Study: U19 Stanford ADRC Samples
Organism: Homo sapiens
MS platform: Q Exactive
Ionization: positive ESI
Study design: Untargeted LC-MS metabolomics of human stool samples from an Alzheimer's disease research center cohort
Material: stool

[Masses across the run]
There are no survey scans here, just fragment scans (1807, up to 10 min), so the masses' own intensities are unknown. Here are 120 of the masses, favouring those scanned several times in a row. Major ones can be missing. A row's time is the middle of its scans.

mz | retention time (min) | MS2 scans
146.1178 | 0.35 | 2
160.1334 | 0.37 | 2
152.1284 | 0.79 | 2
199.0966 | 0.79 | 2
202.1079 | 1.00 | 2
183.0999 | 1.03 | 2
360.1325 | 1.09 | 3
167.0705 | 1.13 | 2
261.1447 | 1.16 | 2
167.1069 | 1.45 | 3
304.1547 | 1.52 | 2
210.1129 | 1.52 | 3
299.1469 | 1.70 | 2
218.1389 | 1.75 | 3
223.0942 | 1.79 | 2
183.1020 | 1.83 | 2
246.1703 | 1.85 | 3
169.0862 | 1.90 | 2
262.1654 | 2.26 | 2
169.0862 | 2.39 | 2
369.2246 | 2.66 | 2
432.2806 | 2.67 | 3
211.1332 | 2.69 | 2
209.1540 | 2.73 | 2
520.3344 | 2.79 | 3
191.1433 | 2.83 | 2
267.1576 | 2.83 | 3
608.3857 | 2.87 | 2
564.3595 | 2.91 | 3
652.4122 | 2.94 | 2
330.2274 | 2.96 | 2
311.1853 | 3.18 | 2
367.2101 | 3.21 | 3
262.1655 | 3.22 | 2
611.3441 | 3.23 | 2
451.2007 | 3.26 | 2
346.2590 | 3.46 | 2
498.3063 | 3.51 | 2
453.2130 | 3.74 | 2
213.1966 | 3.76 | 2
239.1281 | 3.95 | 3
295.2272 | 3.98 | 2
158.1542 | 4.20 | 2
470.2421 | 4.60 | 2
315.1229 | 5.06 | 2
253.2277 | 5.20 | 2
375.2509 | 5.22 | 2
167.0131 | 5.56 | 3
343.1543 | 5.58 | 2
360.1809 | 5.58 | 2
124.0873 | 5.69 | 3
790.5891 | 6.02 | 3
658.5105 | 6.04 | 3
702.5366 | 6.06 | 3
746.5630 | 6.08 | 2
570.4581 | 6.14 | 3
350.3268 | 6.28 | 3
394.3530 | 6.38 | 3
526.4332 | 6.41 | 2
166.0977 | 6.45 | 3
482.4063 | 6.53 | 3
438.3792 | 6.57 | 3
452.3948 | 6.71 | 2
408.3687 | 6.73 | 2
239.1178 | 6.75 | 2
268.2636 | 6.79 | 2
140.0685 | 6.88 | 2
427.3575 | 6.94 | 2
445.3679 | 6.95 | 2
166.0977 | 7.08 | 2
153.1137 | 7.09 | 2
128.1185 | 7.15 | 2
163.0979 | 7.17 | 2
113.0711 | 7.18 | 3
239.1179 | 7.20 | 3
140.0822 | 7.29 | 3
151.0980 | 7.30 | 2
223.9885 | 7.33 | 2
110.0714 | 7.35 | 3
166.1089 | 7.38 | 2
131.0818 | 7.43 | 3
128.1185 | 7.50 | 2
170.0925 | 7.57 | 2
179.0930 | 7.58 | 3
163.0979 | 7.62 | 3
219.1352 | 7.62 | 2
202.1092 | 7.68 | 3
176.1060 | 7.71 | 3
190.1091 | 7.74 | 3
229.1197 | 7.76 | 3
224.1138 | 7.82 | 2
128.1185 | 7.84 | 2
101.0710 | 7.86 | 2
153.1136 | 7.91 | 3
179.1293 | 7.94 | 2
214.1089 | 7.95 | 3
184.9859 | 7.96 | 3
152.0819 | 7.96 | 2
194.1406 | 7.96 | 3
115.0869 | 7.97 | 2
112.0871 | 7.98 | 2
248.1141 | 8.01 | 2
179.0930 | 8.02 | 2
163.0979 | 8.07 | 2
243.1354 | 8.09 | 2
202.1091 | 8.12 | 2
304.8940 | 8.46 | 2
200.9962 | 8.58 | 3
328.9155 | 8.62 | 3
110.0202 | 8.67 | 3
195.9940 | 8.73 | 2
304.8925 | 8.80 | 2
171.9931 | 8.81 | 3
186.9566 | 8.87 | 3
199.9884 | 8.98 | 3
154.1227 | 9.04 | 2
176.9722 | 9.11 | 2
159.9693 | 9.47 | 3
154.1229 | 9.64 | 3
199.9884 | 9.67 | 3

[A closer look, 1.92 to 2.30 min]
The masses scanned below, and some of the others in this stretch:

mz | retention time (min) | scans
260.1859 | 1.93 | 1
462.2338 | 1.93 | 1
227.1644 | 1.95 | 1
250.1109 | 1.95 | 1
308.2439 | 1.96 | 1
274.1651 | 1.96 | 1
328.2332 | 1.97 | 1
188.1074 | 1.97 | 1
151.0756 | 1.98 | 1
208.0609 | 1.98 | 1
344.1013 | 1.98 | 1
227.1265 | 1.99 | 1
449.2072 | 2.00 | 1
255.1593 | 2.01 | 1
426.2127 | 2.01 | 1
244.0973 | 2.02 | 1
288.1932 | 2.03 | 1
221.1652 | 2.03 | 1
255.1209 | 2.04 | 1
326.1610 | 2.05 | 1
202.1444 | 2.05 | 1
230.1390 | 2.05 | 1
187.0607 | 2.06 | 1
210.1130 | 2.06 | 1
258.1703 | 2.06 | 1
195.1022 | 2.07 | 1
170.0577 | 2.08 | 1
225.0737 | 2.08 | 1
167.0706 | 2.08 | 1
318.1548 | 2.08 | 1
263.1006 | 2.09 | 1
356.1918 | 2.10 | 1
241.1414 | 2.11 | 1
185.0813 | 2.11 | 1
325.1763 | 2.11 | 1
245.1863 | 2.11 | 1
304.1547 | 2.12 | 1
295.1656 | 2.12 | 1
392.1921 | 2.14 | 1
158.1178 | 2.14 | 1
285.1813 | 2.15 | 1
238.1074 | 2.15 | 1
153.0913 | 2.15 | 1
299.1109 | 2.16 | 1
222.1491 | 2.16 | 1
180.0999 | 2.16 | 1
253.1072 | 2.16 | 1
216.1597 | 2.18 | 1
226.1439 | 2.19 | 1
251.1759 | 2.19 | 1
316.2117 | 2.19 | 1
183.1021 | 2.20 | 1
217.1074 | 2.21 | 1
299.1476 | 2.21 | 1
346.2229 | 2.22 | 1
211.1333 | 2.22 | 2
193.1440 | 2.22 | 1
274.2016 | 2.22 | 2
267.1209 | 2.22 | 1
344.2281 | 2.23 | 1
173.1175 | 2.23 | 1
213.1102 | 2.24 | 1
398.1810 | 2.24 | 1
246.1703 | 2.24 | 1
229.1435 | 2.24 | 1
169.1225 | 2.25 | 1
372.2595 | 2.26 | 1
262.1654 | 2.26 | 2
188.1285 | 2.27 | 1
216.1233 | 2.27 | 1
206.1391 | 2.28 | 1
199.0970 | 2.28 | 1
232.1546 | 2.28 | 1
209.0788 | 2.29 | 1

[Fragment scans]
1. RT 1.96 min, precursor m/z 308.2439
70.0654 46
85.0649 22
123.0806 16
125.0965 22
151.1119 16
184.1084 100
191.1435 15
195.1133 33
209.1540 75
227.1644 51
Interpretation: Low-mass fragments fit 85.0649 C5H9O+, 70.0654 C4H8N+. Often a marker: 70.0654 (proline immonium); isomers are possible.

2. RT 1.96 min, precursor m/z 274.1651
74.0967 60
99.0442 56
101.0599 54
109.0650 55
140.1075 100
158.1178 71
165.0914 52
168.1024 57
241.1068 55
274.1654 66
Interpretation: Tentative composition C13H24NO5+. (p = 0.63).
Annotated peaks: m/z 74.0967 C4H12N+; m/z 99.0442 C5H7O2+; m/z 101.0599 C5H9O2+; m/z 109.0650 C7H9O+; m/z 140.1075 C8H14NO+; m/z 158.1178 C8H16NO2+; m/z 165.0914 C10H13O2+; m/z 168.1024 C9H14NO2+; m/z 274.1654 C13H24NO5+ (precursor)

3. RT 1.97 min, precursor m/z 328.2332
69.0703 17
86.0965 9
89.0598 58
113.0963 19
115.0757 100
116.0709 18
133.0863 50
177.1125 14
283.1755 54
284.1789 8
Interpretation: C14H34NO7+; most likely C14H30O7 as [M+NH4]+. No structure assigned. (p = 0.82). Class: Organooxygen compounds. A better scan would help confirm this.
Annotated peaks: m/z 69.0703 C5H9+; m/z 89.0598 C4H9O2+; m/z 113.0963 C7H13O+; m/z 115.0757 C6H11O2+; m/z 133.0863 C6H13O3+; m/z 177.1125 C8H17O4+; m/z 283.1755 C12H27O7+
Structure candidates for C14H30O7 [M+NH4]+, most likely first: 31% CCOCCOCCOCCOCCOCCOCCO; 3% CCC(O)COCCOCCOCCOCCOCCO; 66% none of these

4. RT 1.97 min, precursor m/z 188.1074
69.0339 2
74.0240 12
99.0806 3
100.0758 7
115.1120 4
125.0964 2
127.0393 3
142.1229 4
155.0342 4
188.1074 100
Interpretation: Tentative composition C12H14NO+. Another ion of the same compound would help confirm this.

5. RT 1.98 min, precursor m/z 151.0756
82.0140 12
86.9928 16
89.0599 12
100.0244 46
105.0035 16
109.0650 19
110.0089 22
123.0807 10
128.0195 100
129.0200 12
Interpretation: Composition C9H11O2+; not identified further. Some main peaks are unassigned, so the spectrum may be mixed.

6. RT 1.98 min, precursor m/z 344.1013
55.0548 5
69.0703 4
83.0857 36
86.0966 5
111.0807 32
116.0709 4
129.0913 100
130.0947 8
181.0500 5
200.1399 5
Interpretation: Low-mass fragments fit 129.0913 C7H13O2+, 111.0807 C7H11O+, 83.0857 C6H11+, 55.0548 C4H7+. Candidate ion formulas, none certain: C14H19ClN3O5+ 0.17.

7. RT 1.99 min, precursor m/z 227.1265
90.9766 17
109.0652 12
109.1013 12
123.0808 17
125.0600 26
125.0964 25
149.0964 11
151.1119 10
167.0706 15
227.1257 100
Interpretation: Low-mass fragments fit 151.1119 C10H15O+, 149.0964 C10H13O+, 125.0964 C8H13O+, 125.0600 C7H9O2+, 123.0808 C8H11O+, 109.1013 C8H13+, 109.0652 C7H9O+.

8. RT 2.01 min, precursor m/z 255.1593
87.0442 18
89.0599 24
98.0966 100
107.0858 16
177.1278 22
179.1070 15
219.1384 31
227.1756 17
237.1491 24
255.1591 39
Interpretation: Tentative composition C14H23O4+. (p = 0.62).
Annotated peaks: m/z 87.0442 C4H7O2+; m/z 107.0858 C8H11+; m/z 177.1278 C12H17O+; m/z 179.1070 C11H15O2+; m/z 219.1384 C14H19O2+; m/z 237.1491 C14H21O3+; m/z 255.1591 C14H23O4+ (precursor)
Structure candidates for C14H22O4 [M+H]+, most likely first: 4% CC1COC2OC3(C)CCC4CCCC1C42OO3; 4% Pathylactone A, CC(=O)CC1(C)C(C)CCC(O)C12CCC(=O)O2; 4% CC1CCC2C(C)OC3OC4(C)CCC1C32OO4; 88% none of these

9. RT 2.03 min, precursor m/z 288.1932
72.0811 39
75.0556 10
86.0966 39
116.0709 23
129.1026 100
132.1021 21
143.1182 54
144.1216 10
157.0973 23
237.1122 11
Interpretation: C13H26N3O4+; most likely C13H25N3O4 as [M+H]+. No structure assigned. (p = 0.90).
Annotated peaks: m/z 72.0811 C4H10N+; m/z 75.0556 C2H7N2O+; m/z 86.0966 C5H12N+; m/z 116.0709 C5H10NO2+; m/z 129.1026 C6H13N2O+; m/z 132.1021 C6H14NO2+; m/z 143.1182 C7H15N2O+; m/z 157.0973 C7H13N2O2+

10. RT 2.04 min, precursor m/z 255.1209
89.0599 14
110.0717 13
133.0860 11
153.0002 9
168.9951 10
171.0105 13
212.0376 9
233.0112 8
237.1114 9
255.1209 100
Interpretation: Losses from the precursor: H2O to 237.1114. Low-mass fragments fit 133.0860 C6H13O3+, 110.0717 C5H8N3+, 89.0599 C4H9O2+. Often a marker: 133.0860 (polyethylene glycol unit), 110.0717 (histidine immonium), 89.0599 (polyethylene glycol unit); isomers are possible.

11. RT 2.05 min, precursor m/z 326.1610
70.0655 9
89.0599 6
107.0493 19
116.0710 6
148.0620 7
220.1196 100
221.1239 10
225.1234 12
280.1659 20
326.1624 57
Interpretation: Low-mass fragments fit 148.0620 C6H6N5+, 116.0710 C5H10NO2+, 107.0493 C7H7O+, 89.0599 C4H9O2+, 70.0655 C4H8N+. Candidate ion formulas, none certain: C17H28NOS2+ 0.20.

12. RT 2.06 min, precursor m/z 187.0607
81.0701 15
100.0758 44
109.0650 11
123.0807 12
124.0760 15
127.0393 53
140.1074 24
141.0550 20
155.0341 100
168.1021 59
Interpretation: C8H11O5+; most likely C8H10O5 as [M+H]+. No structure assigned. (p = 0.75).
Annotated peaks: m/z 81.0701 C6H9+; m/z 109.0650 C7H9O+; m/z 127.0393 C6H7O3+; m/z 141.0550 C7H9O3+; m/z 155.0341 C7H7O4+
Structure candidates for C8H10O5 [M+H]+, most likely first: 33% methyl 2-(3-methoxy-5-oxo-2H-furan-2-yl)acetate, COC(=O)CC1OC(=O)C=C1OC; 4% methyl 2-(4-hydroxy-3-methyl-5-oxo-2H-furan-2-yl)acetate, COC(=O)CC1OC(=O)C(O)=C1C; 3% methyl 3-(2,5-dioxooxolan-3-yl)propanoate, COC(=O)CCC1CC(=O)OC1=O; 60% none of these

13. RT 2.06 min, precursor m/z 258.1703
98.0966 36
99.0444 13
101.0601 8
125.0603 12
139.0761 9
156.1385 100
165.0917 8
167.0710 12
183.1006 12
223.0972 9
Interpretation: C13H24NO4+; most likely C13H23NO4 as [M+H]+. No structure assigned. (p = 0.78).
Annotated peaks: m/z 98.0966 C6H12N+; m/z 99.0444 C5H7O2+; m/z 101.0601 C5H9O2+; m/z 125.0603 C7H9O2+; m/z 139.0761 C8H11O2+; m/z 156.1385 C9H18NO+; m/z 165.0917 C10H13O2+

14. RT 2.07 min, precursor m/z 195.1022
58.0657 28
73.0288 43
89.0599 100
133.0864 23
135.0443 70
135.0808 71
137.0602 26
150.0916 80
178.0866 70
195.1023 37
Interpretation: Losses from the precursor: C2H4O2 to 135.0808. Low-mass fragments fit 150.0916 C9H12NO+, 135.0808 C9H11O+, 89.0599 C4H9O2+, 73.0288 C3H5O2+, 58.0657 C3H8N+. Often a marker: 89.0599 (polyethylene glycol unit); isomers are possible.

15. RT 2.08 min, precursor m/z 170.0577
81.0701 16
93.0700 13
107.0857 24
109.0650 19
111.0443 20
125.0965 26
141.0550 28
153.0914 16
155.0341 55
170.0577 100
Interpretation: Low-mass fragments fit 141.0550 C7H9O3+, 111.0443 C6H7O2+, 109.0650 C7H9O+, 93.0700 C7H9+.

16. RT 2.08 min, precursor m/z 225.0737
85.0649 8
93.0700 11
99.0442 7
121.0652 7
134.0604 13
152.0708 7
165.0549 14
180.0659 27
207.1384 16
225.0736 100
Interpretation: C9H14NaO5+; most likely C9H14O5 as [M+Na]+. No structure assigned.

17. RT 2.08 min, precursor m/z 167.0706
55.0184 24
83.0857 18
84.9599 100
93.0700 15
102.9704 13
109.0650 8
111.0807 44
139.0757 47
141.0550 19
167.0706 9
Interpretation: Composition C9H11O3+; not identified further. (p = 0.99).
Annotated peaks: m/z 55.0184 C3H3O+; m/z 83.0857 C6H11+; m/z 93.0700 C7H9+; m/z 109.0650 C7H9O+; m/z 111.0807 C7H11O+; m/z 139.0757 C8H11O2+; m/z 141.0550 C7H9O3+; m/z 167.0706 C9H11O3+ (precursor)

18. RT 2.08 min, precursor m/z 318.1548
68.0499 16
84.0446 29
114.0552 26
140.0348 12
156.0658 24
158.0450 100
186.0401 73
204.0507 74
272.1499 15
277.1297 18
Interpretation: Tentative composition C14H24NO7+. (p = 0.78).
Annotated peaks: m/z 68.0499 C4H6N+; m/z 84.0446 C4H6NO+; m/z 114.0552 C5H8NO2+; m/z 140.0348 C6H6NO3+; m/z 156.0658 C7H10NO3+; m/z 158.0450 C6H8NO4+; m/z 186.0401 C7H8NO5+; m/z 204.0507 C7H10NO6+; m/z 272.1499 C13H22NO5+; m/z 277.1297 C12H21O7+

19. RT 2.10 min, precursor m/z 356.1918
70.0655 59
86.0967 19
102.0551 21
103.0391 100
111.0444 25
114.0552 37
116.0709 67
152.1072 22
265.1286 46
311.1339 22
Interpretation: Losses from the precursor: C2H7N to 311.1339, C3H9NO2 to 265.1286. Candidate ion formulas, none certain: C14H30NO9+ 0.83. Under C14H30NO9+: fragments: 311.1339 C12H23O9+, 265.1286 C11H21O7+, 152.1072 C9H14NO+, 111.0444 C6H7O2+, 103.0391 C4H7O3+.

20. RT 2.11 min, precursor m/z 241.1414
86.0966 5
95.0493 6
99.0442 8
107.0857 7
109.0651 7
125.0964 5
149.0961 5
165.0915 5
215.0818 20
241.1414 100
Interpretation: Low-mass fragments fit 86.0966 C5H12N+. Often a marker: 86.0966 (leucine or isoleucine immonium); isomers are possible.

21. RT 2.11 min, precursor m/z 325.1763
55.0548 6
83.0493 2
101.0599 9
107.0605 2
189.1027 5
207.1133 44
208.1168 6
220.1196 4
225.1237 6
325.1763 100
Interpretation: Tentative composition C16H25N2O5+. A better scan would help confirm this. (p = 0.82).
Annotated peaks: m/z 55.0548 C4H7+; m/z 83.0493 C5H7O+; m/z 101.0599 C5H9O2+; m/z 107.0605 C6H7N2+; m/z 189.1027 C11H13N2O+; m/z 207.1133 C11H15N2O2+; m/z 225.1237 C11H17N2O3+; m/z 325.1763 C16H25N2O5+ (precursor)

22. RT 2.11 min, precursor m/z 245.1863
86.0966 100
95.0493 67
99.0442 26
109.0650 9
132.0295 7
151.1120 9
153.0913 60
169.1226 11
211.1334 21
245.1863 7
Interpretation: C12H25N2O3+; most likely C12H24N2O3 as [M+H]+. No structure assigned. (p = 0.98).
Annotated peaks: m/z 86.0966 C5H12N+; m/z 95.0493 C6H7O+; m/z 99.0442 C5H7O2+; m/z 109.0650 C7H9O+; m/z 151.1120 C10H15O+; m/z 153.0913 C9H13O2+; m/z 169.1226 C10H17O2+; m/z 245.1863 C12H25N2O3+ (precursor)
Structure candidates for C12H24N2O3 [M+H]+, most likely first: 6% H-Leu-Ile-OH, CCC(C)C(NC(=O)C(N)CC(C)C)C(=O)O; 5% Leucylleucine, CC(C)CC(N)C(=O)NC(CC(C)C)C(=O)O; 89% none of these

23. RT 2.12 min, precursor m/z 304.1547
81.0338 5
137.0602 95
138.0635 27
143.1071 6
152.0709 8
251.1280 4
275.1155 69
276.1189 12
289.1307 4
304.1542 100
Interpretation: C17H22NO4+; most likely C17H21NO4 as [M+H]+. No structure assigned. A better scan would help confirm this. (p = 0.72).
Annotated peaks: m/z 81.0338 C5H5O+; m/z 137.0602 C8H9O2+; m/z 143.1071 C8H15O2+; m/z 152.0709 C8H10NO2+; m/z 275.1155 C15H17NO4+•; m/z 304.1542 C17H22NO4+ (precursor)

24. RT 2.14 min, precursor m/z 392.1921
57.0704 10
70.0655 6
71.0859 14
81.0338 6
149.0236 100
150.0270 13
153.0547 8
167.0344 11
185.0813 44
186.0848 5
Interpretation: Tentative composition C17H30NO9+. (p = 0.60).
Annotated peaks: m/z 57.0704 C4H9+; m/z 71.0859 C5H11+; m/z 81.0338 C5H5O+; m/z 149.0236 C8H5O3+; m/z 153.0547 C8H9O3+; m/z 167.0344 C8H7O4+; m/z 185.0813 C9H13O4+

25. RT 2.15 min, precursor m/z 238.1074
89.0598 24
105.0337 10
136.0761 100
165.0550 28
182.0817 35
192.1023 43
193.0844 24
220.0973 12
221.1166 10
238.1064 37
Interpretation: Likely 3-(4-hydroxyphenyl)-2-(propanoylamino)propanoic acid, CCC(=O)NC(Cc1ccc(O)cc1)C(=O)O (C12H15NO4, [M+H]+). (p = 0.77).
Annotated peaks: m/z 89.0598 C4H9O2+; m/z 105.0337 C7H5O+; m/z 136.0761 C8H10NO+ tyrosine immonium; m/z 165.0550 C9H9O3+ from *C(Cc1ccc(O)cc1)C(=O)O; m/z 182.0817 C9H12NO3+ from *NC(Cc1ccc(O)cc1)C(=O)O; m/z 192.1023 C11H14NO2+; m/z 220.0973 C12H14NO3+; m/z 238.1064 C12H16NO4+ (precursor)
Structure candidates for C12H15NO4 [M+H]+, most likely first: 77% 3-(4-hydroxyphenyl)-2-(propanoylamino)propanoic acid, CCC(=O)NC(Cc1ccc(O)cc1)C(=O)O; 4% [2-(4-hydroxyphenyl)-1-(propanoylamino)ethyl] formate, CCC(=O)NC(Cc1ccc(O)cc1)OC=O; 19% none of these

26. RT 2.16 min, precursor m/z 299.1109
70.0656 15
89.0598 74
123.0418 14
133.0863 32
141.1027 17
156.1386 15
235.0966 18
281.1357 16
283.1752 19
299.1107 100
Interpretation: Low-mass fragments fit 141.1027 C7H13N2O+, 133.0863 C6H13O3+, 89.0598 C4H9O2+, 70.0656 C4H8N+. Often a marker: 133.0863 (polyethylene glycol unit), 89.0598 (polyethylene glycol unit), 70.0656 (proline immonium); isomers are possible.

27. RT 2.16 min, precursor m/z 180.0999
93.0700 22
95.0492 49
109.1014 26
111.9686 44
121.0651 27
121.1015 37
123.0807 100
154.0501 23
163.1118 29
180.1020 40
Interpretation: Low-mass fragments fit 109.1014 C8H13+.

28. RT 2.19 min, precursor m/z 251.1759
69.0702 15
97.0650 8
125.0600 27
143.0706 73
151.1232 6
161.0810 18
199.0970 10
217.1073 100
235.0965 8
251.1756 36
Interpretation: Tentative composition C14H23N2O2+. A better scan would help confirm this. Some main peaks are unassigned, so the spectrum may be mixed.

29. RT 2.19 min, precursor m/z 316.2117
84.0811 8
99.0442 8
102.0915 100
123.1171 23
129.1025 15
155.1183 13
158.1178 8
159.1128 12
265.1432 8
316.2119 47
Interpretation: C16H30NO5+; most likely C16H29NO5 as [M+H]+. No structure assigned. A better scan would help confirm this. (p = 0.71).
Annotated peaks: m/z 84.0811 C5H10N+; m/z 99.0442 C5H7O2+; m/z 102.0915 C5H12NO+; m/z 123.1171 C9H15+; m/z 158.1178 C8H16NO2+; m/z 316.2119 C16H30NO5+ (precursor)
Structure candidates for C16H29NO5 [M+H]+, most likely first: 11% COC(=O)CCC(=O)OCCN1C(C)(C)CC(O)CC1(C)C; 89% none of these

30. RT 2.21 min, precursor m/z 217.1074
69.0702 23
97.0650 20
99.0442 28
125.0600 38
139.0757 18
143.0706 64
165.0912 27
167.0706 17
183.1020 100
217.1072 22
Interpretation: Composition C10H17O5+; not identified further. (p = 0.92).
Annotated peaks: m/z 69.0702 C5H9+; m/z 97.0650 C6H9O+; m/z 99.0442 C5H7O2+; m/z 125.0600 C7H9O2+; m/z 139.0757 C8H11O2+; m/z 143.0706 C7H11O3+; m/z 167.0706 C9H11O3+; m/z 217.1072 C10H17O5+ (precursor)

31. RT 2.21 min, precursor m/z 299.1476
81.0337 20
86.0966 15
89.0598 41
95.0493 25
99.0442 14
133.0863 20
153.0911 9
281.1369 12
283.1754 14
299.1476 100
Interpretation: Losses from the precursor: H2O to 281.1369. Low-mass fragments fit 133.0863 C6H13O3+, 99.0442 C5H7O2+, 95.0493 C6H7O+, 89.0598 C4H9O2+, 86.0966 C5H12N+, 81.0337 C5H5O+. Often a marker: 133.0863 (polyethylene glycol unit), 89.0598 (polyethylene glycol unit), 86.0966 (leucine or isoleucine immonium); isomers are possible.

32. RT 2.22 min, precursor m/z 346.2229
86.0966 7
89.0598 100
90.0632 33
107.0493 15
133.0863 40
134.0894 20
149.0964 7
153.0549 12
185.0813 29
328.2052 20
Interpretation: Tentative composition C17H32NO6+. (p = 0.66).
Annotated peaks: m/z 89.0598 C4H9O2+; m/z 107.0493 C7H7O+; m/z 133.0863 C6H13O3+; m/z 149.0964 C10H13O+; m/z 153.0549 C8H9O3+; m/z 185.0813 C9H13O4+

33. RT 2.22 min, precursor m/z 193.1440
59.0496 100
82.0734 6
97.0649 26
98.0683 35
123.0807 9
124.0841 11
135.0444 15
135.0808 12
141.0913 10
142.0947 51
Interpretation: C9H21O4+; most likely C9H20O4 as [M+H]+. No structure assigned. (p = 0.81). Class: Organooxygen compounds.
Annotated peaks: m/z 59.0496 C3H7O+; m/z 97.0649 C6H9O+; m/z 123.0807 C8H11O+; m/z 141.0913 C8H13O2+

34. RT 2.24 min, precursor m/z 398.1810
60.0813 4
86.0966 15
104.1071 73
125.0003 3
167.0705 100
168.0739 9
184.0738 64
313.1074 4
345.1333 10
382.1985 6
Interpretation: Candidate ion formulas, none certain: C19H28NO8+ 0.69. Under C19H28NO8+: assigned product ions: 345.1333 C19H21O6+, 167.0705 C9H11O3+.

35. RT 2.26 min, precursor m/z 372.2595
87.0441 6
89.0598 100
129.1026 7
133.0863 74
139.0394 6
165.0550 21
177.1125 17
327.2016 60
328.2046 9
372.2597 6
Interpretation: C16H38NO8+; most likely C16H34O8 as [M+NH4]+. No structure assigned. (p = 0.84).
Annotated peaks: m/z 87.0441 C4H7O2+; m/z 89.0598 C4H9O2+; m/z 133.0863 C6H13O3+; m/z 139.0394 C7H7O3+; m/z 165.0550 C9H9O3+; m/z 177.1125 C8H17O4+; m/z 327.2016 C14H31O8+; m/z 372.2597 C16H38NO8+ (precursor)

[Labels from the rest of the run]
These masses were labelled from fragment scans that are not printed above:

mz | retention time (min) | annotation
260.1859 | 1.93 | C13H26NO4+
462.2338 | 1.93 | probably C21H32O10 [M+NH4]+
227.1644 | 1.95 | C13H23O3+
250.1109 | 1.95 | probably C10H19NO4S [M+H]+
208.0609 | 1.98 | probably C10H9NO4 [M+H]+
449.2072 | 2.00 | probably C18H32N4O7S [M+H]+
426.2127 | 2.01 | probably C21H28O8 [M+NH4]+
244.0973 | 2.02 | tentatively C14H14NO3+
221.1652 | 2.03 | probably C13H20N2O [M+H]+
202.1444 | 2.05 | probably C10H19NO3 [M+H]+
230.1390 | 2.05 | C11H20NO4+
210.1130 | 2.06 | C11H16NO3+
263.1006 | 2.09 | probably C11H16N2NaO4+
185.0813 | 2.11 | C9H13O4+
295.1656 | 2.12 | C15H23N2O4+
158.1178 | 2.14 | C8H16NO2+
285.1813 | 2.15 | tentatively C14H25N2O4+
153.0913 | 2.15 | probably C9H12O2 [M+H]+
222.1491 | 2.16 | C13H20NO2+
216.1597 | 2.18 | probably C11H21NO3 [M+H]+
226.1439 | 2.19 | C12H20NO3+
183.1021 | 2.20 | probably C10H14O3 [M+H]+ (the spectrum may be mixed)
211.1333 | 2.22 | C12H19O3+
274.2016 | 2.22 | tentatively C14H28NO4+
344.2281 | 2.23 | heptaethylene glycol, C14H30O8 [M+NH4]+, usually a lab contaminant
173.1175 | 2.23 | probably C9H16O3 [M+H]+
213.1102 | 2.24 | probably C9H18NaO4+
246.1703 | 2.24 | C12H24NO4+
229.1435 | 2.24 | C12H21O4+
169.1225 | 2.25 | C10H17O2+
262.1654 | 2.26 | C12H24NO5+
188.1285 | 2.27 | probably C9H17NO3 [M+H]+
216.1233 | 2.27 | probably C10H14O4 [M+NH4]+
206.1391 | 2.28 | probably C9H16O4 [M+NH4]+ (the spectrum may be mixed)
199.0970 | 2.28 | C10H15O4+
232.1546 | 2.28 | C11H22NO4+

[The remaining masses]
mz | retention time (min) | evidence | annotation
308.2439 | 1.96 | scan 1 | unknown
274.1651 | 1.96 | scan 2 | tentatively C13H24NO5+
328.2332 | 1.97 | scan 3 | probably C14H30O7 [M+NH4]+, in a PEG-type series, so probably a contaminant
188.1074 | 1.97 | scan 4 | tentatively C12H14NO+
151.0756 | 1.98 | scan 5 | probably C9H11O2+ (the spectrum may be mixed)
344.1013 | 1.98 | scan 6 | unknown
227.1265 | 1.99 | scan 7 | unknown
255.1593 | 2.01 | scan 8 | tentatively C14H23O4+
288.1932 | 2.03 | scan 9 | probably C13H25N3O4 [M+H]+
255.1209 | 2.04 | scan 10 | unknown
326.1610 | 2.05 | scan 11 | unknown
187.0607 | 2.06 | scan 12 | probably C8H10O5 [M+H]+
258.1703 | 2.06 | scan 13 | probably C13H23NO4 [M+H]+
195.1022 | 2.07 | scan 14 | unknown
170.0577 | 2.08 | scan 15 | unknown
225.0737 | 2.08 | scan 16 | probably C9H14O5 [M+Na]+
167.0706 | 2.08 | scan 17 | C9H11O3+
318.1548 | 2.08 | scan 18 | tentatively C14H24NO7+
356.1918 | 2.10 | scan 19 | unknown
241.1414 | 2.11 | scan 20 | unknown
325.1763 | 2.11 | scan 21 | tentatively C16H25N2O5+
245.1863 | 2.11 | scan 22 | probably C12H24N2O3 [M+H]+
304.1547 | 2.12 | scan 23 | probably C17H21NO4 [M+H]+
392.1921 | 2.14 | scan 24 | tentatively C17H30NO9+
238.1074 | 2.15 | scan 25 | likely 3-(4-hydroxyphenyl)-2-(propanoylamino)propanoic acid, C12H15NO4 [M+H]+
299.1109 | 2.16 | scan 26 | unknown
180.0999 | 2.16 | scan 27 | unknown
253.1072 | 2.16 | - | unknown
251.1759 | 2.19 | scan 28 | tentatively C14H23N2O2+ (the spectrum may be mixed)
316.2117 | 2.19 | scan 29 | probably C16H29NO5 [M+H]+
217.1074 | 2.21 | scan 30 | C10H17O5+
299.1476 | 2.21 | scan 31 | unknown
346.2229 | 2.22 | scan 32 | tentatively C17H32NO6+
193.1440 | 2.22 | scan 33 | probably C9H20O4 [M+H]+
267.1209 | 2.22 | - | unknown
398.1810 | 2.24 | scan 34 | unknown
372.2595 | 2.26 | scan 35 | probably C16H34O8 [M+NH4]+, in a PEG-type series, so probably a contaminant
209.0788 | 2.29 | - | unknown